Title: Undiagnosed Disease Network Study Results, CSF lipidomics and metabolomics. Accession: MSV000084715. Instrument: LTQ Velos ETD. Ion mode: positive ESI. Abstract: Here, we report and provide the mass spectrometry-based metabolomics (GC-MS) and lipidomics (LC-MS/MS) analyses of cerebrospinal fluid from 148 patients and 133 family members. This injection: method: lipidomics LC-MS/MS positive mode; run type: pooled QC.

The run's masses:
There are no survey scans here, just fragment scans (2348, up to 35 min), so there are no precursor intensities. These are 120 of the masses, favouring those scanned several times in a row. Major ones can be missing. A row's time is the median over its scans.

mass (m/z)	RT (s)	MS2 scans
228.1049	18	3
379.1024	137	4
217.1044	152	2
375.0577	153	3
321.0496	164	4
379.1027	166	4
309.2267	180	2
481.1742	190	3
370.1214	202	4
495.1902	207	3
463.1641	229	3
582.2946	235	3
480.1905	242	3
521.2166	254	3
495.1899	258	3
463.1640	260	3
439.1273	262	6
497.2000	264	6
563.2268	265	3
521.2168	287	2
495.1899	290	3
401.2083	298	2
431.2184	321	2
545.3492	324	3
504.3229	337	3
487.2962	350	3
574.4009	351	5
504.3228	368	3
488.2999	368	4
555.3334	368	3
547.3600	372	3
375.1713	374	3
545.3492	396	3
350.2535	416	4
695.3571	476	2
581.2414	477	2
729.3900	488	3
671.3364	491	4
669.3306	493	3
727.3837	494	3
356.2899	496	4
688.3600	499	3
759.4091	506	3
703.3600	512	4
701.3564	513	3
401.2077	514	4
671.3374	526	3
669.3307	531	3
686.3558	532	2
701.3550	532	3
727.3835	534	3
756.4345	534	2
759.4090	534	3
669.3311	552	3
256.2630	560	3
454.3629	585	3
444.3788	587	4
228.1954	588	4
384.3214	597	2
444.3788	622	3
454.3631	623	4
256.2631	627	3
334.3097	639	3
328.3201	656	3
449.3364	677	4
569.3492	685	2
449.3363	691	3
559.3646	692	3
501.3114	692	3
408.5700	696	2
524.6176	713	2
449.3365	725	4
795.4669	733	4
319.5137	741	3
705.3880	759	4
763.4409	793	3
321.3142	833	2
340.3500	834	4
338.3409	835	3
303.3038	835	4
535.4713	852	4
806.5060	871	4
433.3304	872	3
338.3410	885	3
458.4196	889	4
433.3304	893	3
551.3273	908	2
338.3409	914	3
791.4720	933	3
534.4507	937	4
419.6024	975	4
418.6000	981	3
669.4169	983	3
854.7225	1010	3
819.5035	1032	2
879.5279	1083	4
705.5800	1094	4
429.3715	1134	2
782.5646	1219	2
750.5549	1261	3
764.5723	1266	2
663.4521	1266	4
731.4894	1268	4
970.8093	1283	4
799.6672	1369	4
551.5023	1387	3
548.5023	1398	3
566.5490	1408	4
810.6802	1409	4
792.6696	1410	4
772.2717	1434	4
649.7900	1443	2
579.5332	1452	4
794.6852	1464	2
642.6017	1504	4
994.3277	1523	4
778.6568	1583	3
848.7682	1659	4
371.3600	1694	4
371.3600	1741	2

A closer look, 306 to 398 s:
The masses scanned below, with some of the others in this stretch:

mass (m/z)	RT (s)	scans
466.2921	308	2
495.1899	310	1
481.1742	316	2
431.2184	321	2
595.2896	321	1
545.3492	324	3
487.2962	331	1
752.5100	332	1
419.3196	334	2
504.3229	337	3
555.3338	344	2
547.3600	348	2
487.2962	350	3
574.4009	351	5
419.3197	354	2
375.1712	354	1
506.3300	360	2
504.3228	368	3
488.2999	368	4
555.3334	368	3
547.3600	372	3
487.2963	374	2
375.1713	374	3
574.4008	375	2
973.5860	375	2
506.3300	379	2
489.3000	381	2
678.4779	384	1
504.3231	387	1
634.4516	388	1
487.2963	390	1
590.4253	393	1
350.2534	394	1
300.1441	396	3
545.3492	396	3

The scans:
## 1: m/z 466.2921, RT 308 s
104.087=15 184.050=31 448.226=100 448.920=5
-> Ion formula probably C22H45NO7P+. A better scan would help confirm this. Some main peaks are unassigned, so the spectrum may be mixed.

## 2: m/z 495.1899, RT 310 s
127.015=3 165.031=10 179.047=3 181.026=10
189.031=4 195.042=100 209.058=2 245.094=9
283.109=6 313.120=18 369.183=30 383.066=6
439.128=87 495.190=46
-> Mass differences fit C4H8 to 439.128. Tentative formulas, best first: C21H37O9P2+, score 0.84. The first would be C21H36O9P2 as [M+H]+. Assuming C21H37O9P2+: assigned product ions: 439.128 C17H29O9P2+, 369.183 C19H30O5P+, 195.042 C6H12O5P+. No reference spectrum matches.

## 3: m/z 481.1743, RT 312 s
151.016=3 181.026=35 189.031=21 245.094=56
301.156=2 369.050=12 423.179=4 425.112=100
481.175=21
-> Mass differences fit C4H8 to 425.112. Tentative formulas, best first: C20H35O9P2+, score 0.41; C25H31NaO6P+, score 0.13. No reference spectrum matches.

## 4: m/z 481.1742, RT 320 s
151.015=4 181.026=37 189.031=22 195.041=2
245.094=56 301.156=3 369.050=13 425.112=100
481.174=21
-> Mass differences fit C4H8 to 425.112. Tentative formulas, best first: C20H35O9P2+, score 0.49; C25H31NaO6P+, score 0.17. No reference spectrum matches.

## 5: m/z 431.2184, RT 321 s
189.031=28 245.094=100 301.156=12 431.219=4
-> Tentative formulas, best first: C21H36O7P+, score 0.67; C26H32NaO4+, score 0.11. Assuming C21H36O7P+: assigned product ions: 301.156 C15H26O4P+, 245.094 C11H18O4P+, 189.031 C7H10O4P+. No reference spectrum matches.

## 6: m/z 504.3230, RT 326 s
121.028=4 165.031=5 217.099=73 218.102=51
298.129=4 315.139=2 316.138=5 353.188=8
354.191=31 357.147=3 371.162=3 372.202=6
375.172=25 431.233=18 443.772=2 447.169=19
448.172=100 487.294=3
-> Assigned product ions: 431.233 C25H36O4P+, 375.172 C21H28O4P+, 353.188 C19H30O4P+, 217.099 C10H18O3P+, 165.031 C5H10O4P+. Ion formula probably C29H47NO4P+.

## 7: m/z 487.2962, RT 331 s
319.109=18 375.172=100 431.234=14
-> Mass differences fit C4H8 to 431.234. Tentatively CC(C)(C)c1cc2c(c(C(C)(C)C)c1)OP(=O)(O)Oc1c(cc(C(C)(C)C)cc1C(C)(C)C)C2 (C29H43O4P, [M+H]+). Estimated probability 0.54. Class: Organic phosphoric acids and derivatives.
Structure candidates for C29H43O4P [M+H]+, most likely first:
  CC(C)(C)c1cc2c(c(C(C)(C)C)c1)OP(=O)(O)Oc1c(cc(C(C)(C)C)cc1C(C)(C)C)C2 (0.54)
  CC(C)(C)c1ccc2c(C(C)(C)C)c1Cc1c(C(C)(C)C)ccc(c1C(C)(C)C)OP(=O)(O)O2 (0.04)
  COP1(=O)Oc2c(cc(C(C)(C)C)cc2C(C)(C)C)-c2cc(C(C)(C)C)cc(C(C)(C)C)c2O1 (0.04)
  CC(C)(C)c1cc2c(c(C(C)(C)C)c1)Cc1c(cc(C(C)(C)C)cc1C(C)(C)C)OP(=O)(O)O2 (0.04)
  not listed (0.34)

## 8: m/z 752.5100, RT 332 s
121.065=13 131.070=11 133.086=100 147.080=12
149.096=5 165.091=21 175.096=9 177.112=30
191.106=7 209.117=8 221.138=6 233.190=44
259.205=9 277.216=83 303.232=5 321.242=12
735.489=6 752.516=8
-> Assigned ions: 277.216 C18H29O2+, 233.190 C16H25O+, 133.086 C6H13O3+. Likely formula C38H70O13 ([M+NH4]+, ion C38H74NO13+). Estimated probability 0.98.
Structure candidates for C38H70O13 [M+NH4]+, most likely first:
  CC(C)(C)CC(C)(C)c1ccc(OCCOCCOCCOCCOCCOCCOCCOCCOCCOCCOCCOCCO)cc1 (0.48)
  CCCCCCCCc1ccc(OCCOCCOCCOCCOCCOCCOCCOCCOCCOCCOCCOCCO)cc1 (0.12)
  not listed (0.40)

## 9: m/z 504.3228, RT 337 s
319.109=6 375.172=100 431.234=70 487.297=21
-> Mass differences fit NH3 to 487.297. Ion formula probably C29H47NO4P+. Estimated probability 0.59.
Structure candidates for C29H43O4P [M+NH4]+, most likely first:
  CC(C)(C)c1cc2c(c(C(C)(C)C)c1)OP(=O)(O)Oc1c(cc(C(C)(C)C)cc1C(C)(C)C)C2 (0.47)
  not listed (0.53)

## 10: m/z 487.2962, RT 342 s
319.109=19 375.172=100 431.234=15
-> Mass differences fit C4H8 to 431.234. Tentatively CC(C)(C)c1cc2c(c(C(C)(C)C)c1)OP(=O)(O)Oc1c(cc(C(C)(C)C)cc1C(C)(C)C)C2 (C29H43O4P, [M+H]+). Estimated probability 0.54. Class: Organic phosphoric acids and derivatives.
Structure candidates for C29H43O4P [M+H]+, most likely first:
  CC(C)(C)c1cc2c(c(C(C)(C)C)c1)OP(=O)(O)Oc1c(cc(C(C)(C)C)cc1C(C)(C)C)C2 (0.54)
  CC(C)(C)c1ccc2c(C(C)(C)C)c1Cc1c(C(C)(C)C)ccc(c1C(C)(C)C)OP(=O)(O)O2 (0.04)
  COP1(=O)Oc2c(cc(C(C)(C)C)cc2C(C)(C)C)-c2cc(C(C)(C)C)cc(C(C)(C)C)c2O1 (0.04)
  CC(C)(C)c1cc2c(c(C(C)(C)C)c1)Cc1c(cc(C(C)(C)C)cc1C(C)(C)C)OP(=O)(O)O2 (0.04)
  not listed (0.34)

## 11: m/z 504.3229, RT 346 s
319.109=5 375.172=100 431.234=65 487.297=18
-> Mass differences fit NH3 to 487.297. Ion formula probably C29H47NO4P+. Estimated probability 0.59.
Structure candidates for C29H43O4P [M+NH4]+, most likely first:
  CC(C)(C)c1cc2c(c(C(C)(C)C)c1)OP(=O)(O)Oc1c(cc(C(C)(C)C)cc1C(C)(C)C)C2 (0.47)
  not listed (0.53)

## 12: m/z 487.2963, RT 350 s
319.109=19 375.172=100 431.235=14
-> Mass differences fit C4H8 to 431.235. Tentatively CC(C)(C)c1cc2c(c(C(C)(C)C)c1)OP(=O)(O)Oc1c(cc(C(C)(C)C)cc1C(C)(C)C)C2 (C29H43O4P, [M+H]+). Estimated probability 0.54. Class: Organic phosphoric acids and derivatives.
Structure candidates for C29H43O4P [M+H]+, most likely first:
  CC(C)(C)c1cc2c(c(C(C)(C)C)c1)OP(=O)(O)Oc1c(cc(C(C)(C)C)cc1C(C)(C)C)C2 (0.54)
  CC(C)(C)c1ccc2c(C(C)(C)C)c1Cc1c(C(C)(C)C)ccc(c1C(C)(C)C)OP(=O)(O)O2 (0.04)
  COP1(=O)Oc2c(cc(C(C)(C)C)cc2C(C)(C)C)-c2cc(C(C)(C)C)cc(C(C)(C)C)c2O1 (0.04)
  CC(C)(C)c1cc2c(c(C(C)(C)C)c1)Cc1c(cc(C(C)(C)C)cc1C(C)(C)C)OP(=O)(O)O2 (0.04)
  not listed (0.34)

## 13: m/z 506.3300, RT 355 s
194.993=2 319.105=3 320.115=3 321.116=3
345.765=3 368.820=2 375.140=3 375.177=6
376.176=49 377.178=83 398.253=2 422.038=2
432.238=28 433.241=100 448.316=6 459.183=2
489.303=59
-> Mass differences fit NH3 to 489.303. Ion formula probably C29H47NO4P+. The selected precursor is its M+2 isotope peak.

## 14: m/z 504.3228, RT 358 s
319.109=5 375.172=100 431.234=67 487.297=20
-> Mass differences fit NH3 to 487.297. Ion formula probably C29H47NO4P+. Estimated probability 0.59.
Structure candidates for C29H43O4P [M+NH4]+, most likely first:
  CC(C)(C)c1cc2c(c(C(C)(C)C)c1)OP(=O)(O)Oc1c(cc(C(C)(C)C)cc1C(C)(C)C)C2 (0.47)
  not listed (0.53)

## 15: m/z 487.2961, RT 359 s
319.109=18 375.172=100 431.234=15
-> Mass differences fit C4H8 to 431.234. Assigned ions: 431.234 C25H36O4P+, 375.172 C21H28O4P+, 319.109 C17H20O4P+. Tentatively CC(C)(C)c1cc2c(c(C(C)(C)C)c1)OP(=O)(O)Oc1c(cc(C(C)(C)C)cc1C(C)(C)C)C2 (C29H43O4P, [M+H]+). Estimated probability 0.54. Class: Organic phosphoric acids and derivatives.
Structure candidates for C29H43O4P [M+H]+, most likely first:
  CC(C)(C)c1cc2c(c(C(C)(C)C)c1)OP(=O)(O)Oc1c(cc(C(C)(C)C)cc1C(C)(C)C)C2 (0.54)
  CC(C)(C)c1ccc2c(C(C)(C)C)c1Cc1c(C(C)(C)C)ccc(c1C(C)(C)C)OP(=O)(O)O2 (0.04)
  COP1(=O)Oc2c(cc(C(C)(C)C)cc2C(C)(C)C)-c2cc(C(C)(C)C)cc(C(C)(C)C)c2O1 (0.04)
  CC(C)(C)c1cc2c(c(C(C)(C)C)c1)Cc1c(cc(C(C)(C)C)cc1C(C)(C)C)OP(=O)(O)O2 (0.04)
  not listed (0.34)

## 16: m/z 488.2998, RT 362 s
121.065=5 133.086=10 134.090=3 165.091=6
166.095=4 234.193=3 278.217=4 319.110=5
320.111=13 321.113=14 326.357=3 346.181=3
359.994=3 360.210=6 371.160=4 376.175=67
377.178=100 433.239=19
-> Ion formula probably C29H44O4P+. The selected precursor is its M+1 isotope peak.

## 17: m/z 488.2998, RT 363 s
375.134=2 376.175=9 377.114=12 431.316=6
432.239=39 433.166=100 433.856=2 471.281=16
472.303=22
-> Mass differences fit C4H8 to 432.239. Ion formula probably C29H44O4P+. The selected precursor is its M+1 isotope peak.

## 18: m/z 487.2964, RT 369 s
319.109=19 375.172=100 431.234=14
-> Mass differences fit C4H8 to 431.234. Tentatively CC(C)(C)c1cc2c(c(C(C)(C)C)c1)OP(=O)(O)Oc1c(cc(C(C)(C)C)cc1C(C)(C)C)C2 (C29H43O4P, [M+H]+). Estimated probability 0.54. Class: Organic phosphoric acids and derivatives.
Structure candidates for C29H43O4P [M+H]+, most likely first:
  CC(C)(C)c1cc2c(c(C(C)(C)C)c1)OP(=O)(O)Oc1c(cc(C(C)(C)C)cc1C(C)(C)C)C2 (0.54)
  CC(C)(C)c1ccc2c(C(C)(C)C)c1Cc1c(C(C)(C)C)ccc(c1C(C)(C)C)OP(=O)(O)O2 (0.04)
  COP1(=O)Oc2c(cc(C(C)(C)C)cc2C(C)(C)C)-c2cc(C(C)(C)C)cc(C(C)(C)C)c2O1 (0.04)
  CC(C)(C)c1cc2c(c(C(C)(C)C)c1)Cc1c(cc(C(C)(C)C)cc1C(C)(C)C)OP(=O)(O)O2 (0.04)
  not listed (0.34)

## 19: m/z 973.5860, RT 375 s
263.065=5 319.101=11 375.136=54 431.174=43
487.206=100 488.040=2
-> Elutes with scan 18, and together they fit one molecule, C29H43O4P, as [M+H]+ there and [2M+H]+ here. The ion is then C58H87O8P2+.

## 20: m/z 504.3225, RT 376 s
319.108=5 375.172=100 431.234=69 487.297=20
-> Mass differences fit NH3 to 487.297. Ion formula probably C29H47NO4P+. Estimated probability 0.59.
Structure candidates for C29H43O4P [M+NH4]+, most likely first:
  CC(C)(C)c1cc2c(c(C(C)(C)C)c1)OP(=O)(O)Oc1c(cc(C(C)(C)C)cc1C(C)(C)C)C2 (0.47)
  not listed (0.53)

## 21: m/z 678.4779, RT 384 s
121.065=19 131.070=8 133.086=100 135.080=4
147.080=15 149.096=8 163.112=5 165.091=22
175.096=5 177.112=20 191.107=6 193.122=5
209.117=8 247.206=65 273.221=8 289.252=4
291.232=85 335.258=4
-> Assigned product ions: 291.232 C19H31O2+, 247.206 C17H27O+, 133.086 C6H13O3+. Tentatively CCCCCCCCCc1ccc(OCCOCCOCCOCCOCCOCCOCCOCCOCCOCCO)cc1 or a related isomer (C35H64O11, [M+NH4]+). Estimated probability 0.53. Class: Phenol ethers.
Structure candidates for C35H64O11 [M+NH4]+, most likely first:
  CCCCCCCCCc1ccc(OCCOCCOCCOCCOCCOCCOCCOCCOCCOCCO)cc1 (0.34)
  CC(C)CC(C)CC(C)c1ccc(OCCOCCOCCOCCOCCOCCOCCOCCOCCOCCO)cc1 (0.06)
  CCC(C)CCC(CC)c1ccc(OCCOCCOCCOCCOCCOCCOCCOCCOCCOCCO)cc1 (0.06)
  CCCCCCC(C)(C)c1ccc(OCCOCCOCCOCCOCCOCCOCCOCCOCCOCCO)cc1 (0.04)
  CC(C)CCCCCCc1ccc(OCCOCCOCCOCCOCCOCCOCCOCCOCCOCCO)cc1 (0.03)
  not listed (0.47)

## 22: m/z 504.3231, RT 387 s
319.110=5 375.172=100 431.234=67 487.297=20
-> Mass differences fit NH3 to 487.297. Fragments: 487.297 C29H44O4P+, 431.234 C25H36O4P+, 375.172 C21H28O4P+, 319.110 C17H20O4P+. Ion formula probably C29H47NO4P+. Estimated probability 0.59.
Structure candidates for C29H43O4P [M+NH4]+, most likely first:
  CC(C)(C)c1cc2c(c(C(C)(C)C)c1)OP(=O)(O)Oc1c(cc(C(C)(C)C)cc1C(C)(C)C)C2 (0.47)
  not listed (0.53)

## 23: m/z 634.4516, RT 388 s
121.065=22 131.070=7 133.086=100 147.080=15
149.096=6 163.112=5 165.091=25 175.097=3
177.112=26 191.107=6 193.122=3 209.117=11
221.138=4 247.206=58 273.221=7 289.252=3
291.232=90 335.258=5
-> Tentatively Nonoxynol-9, CCCCCCCCCc1ccc(OCCOCCOCCOCCOCCOCCOCCOCCOCCO)cc1 (C33H60O10, [M+NH4]+). Estimated probability 0.52. Class: Phenol ethers.
Structure candidates for C33H60O10 [M+NH4]+, most likely first:
  Nonoxynol-9, CCCCCCCCCc1ccc(OCCOCCOCCOCCOCCOCCOCCOCCOCCO)cc1 (0.52)
  CCC(C)CCC(CC)c1ccc(OCCOCCOCCOCCOCCOCCOCCOCCOCCO)cc1 (0.07)
  CCC(C)CC(C)(CC)c1ccc(OCCOCCOCCOCCOCCOCCOCCOCCOCCO)cc1 (0.06)
  CCCCCCC(C)(C)c1ccc(OCCOCCOCCOCCOCCOCCOCCOCCOCCO)cc1 (0.05)
  not listed (0.30)

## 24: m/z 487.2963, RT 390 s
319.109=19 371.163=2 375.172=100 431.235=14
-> Mass differences fit C4H8 to 431.235. Likely formula C29H43O4P ([M+H]+, ion C29H44O4P+). Estimated probability 0.77. Class: Organic phosphoric acids and derivatives.
Structure candidates for C29H43O4P [M+H]+, most likely first:
  CC(C)(C)c1cc2c(c(C(C)(C)C)c1)OP(=O)(O)Oc1c(cc(C(C)(C)C)cc1C(C)(C)C)C2 (0.52)
  not listed (0.48)

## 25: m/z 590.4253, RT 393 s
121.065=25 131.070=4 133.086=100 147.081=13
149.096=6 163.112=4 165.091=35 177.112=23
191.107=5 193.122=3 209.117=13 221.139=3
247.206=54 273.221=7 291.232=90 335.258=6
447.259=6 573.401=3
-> Tentatively CCCCCCCCCc1ccc(OCCOCCOCCOCCOCCOCCOCCOCCO)cc1 or a related isomer (C31H56O9, [M+NH4]+). Estimated probability 0.52.
Structure candidates for C31H56O9 [M+NH4]+, most likely first:
  CCCCCCCCCc1ccc(OCCOCCOCCOCCOCCOCCOCCOCCO)cc1 (0.32)
  CCCCCCC(C)(C)c1ccc(OCCOCCOCCOCCOCCOCCOCCOCCO)cc1 (0.06)
  CCC(C)CCC(CC)c1ccc(OCCOCCOCCOCCOCCOCCOCCOCCO)cc1 (0.04)
  CCCCC(CCCC)c1ccc(OCCOCCOCCOCCOCCOCCOCCOCCO)cc1 (0.04)
  CCCCCC(C)(CC)c1ccc(OCCOCCOCCOCCOCCOCCOCCOCCO)cc1 (0.03)
  not listed (0.51)

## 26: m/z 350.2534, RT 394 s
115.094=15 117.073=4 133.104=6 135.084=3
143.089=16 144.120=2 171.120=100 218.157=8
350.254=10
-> Tentative formulas, best first: C18H40NOS2+, score 0.17. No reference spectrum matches.

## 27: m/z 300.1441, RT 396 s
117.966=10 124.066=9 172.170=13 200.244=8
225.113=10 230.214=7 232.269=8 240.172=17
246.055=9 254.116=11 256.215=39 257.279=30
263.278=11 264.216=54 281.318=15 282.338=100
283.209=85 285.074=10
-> Small ions: 172.170 C10H22NO+. No formula scored well. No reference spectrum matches.

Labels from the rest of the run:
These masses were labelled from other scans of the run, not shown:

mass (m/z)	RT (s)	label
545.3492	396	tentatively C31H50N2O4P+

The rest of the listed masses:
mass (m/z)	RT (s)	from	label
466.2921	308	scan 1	tentatively C22H45NO7P+ (the spectrum may be mixed)
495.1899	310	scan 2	unlabelled
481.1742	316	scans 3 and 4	unlabelled
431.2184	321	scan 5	unlabelled
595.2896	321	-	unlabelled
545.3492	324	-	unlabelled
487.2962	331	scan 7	tentatively CC(C)(C)c1cc2c(c(C(C)(C)C)c1)OP(=O)(O)Oc1c(cc(C(C)(C)C)cc1C(C)(C)C)C2, C29H43O4P [M+H]+, usually a lab contaminant
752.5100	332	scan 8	probably C38H70O13 [M+NH4]+
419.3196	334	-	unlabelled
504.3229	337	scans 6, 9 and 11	tentatively C29H47NO4P+
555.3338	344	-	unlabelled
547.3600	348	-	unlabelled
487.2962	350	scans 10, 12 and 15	tentatively CC(C)(C)c1cc2c(c(C(C)(C)C)c1)OP(=O)(O)Oc1c(cc(C(C)(C)C)cc1C(C)(C)C)C2, C29H43O4P [M+H]+, usually a lab contaminant
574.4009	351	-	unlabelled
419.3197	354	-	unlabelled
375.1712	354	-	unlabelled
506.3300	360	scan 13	perhaps an isotope peak of C29H47NO4P+
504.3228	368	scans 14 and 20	tentatively C29H47NO4P+
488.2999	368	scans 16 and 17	perhaps an isotope peak of C29H44O4P+
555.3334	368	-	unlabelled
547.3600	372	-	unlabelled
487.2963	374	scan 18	tentatively CC(C)(C)c1cc2c(c(C(C)(C)C)c1)OP(=O)(O)Oc1c(cc(C(C)(C)C)cc1C(C)(C)C)C2, C29H43O4P [M+H]+, usually a lab contaminant
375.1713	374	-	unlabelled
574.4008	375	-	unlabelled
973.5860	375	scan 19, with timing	probably [2M+H]+ of the molecule that gives 487.2963 (C29H43O4P), usually a lab contaminant
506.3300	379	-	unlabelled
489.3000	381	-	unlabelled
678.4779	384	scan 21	tentatively CCCCCCCCCc1ccc(OCCOCCOCCOCCOCCOCCOCCOCCOCCOCCO)cc1 or an isomer, C35H64O11 [M+NH4]+, usually a lab contaminant
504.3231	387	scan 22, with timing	probably [M+NH4]+ of the molecule that gives 487.2963 (C29H43O4P)
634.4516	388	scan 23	tentatively Nonoxynol-9, C33H60O10 [M+NH4]+, usually a lab contaminant
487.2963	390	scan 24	probably C29H43O4P [M+H]+
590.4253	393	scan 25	tentatively CCCCCCCCCc1ccc(OCCOCCOCCOCCOCCOCCOCCOCCO)cc1 or an isomer, C31H56O9 [M+NH4]+, usually a lab contaminant
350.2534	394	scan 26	unlabelled
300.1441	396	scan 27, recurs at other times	unlabelled (perhaps background, or a peak's tail)

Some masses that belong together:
- At 374 s, 2 masses probably come from one molecule, tentatively CC(C)(C)c1cc2c(c(C(C)(C)C)c1)OP(=O)(O)Oc1c(cc(C(C)(C)C)cc1C(C)(C)C)C2 (C29H43O4P), usually a lab contaminant: 487.2963 [M+H]+ and 973.5860 [2M+H]+.
- At 390 s, 2 masses probably come from one molecule, C29H43O4P: 487.2963 [M+H]+ and 504.3231 [M+NH4]+.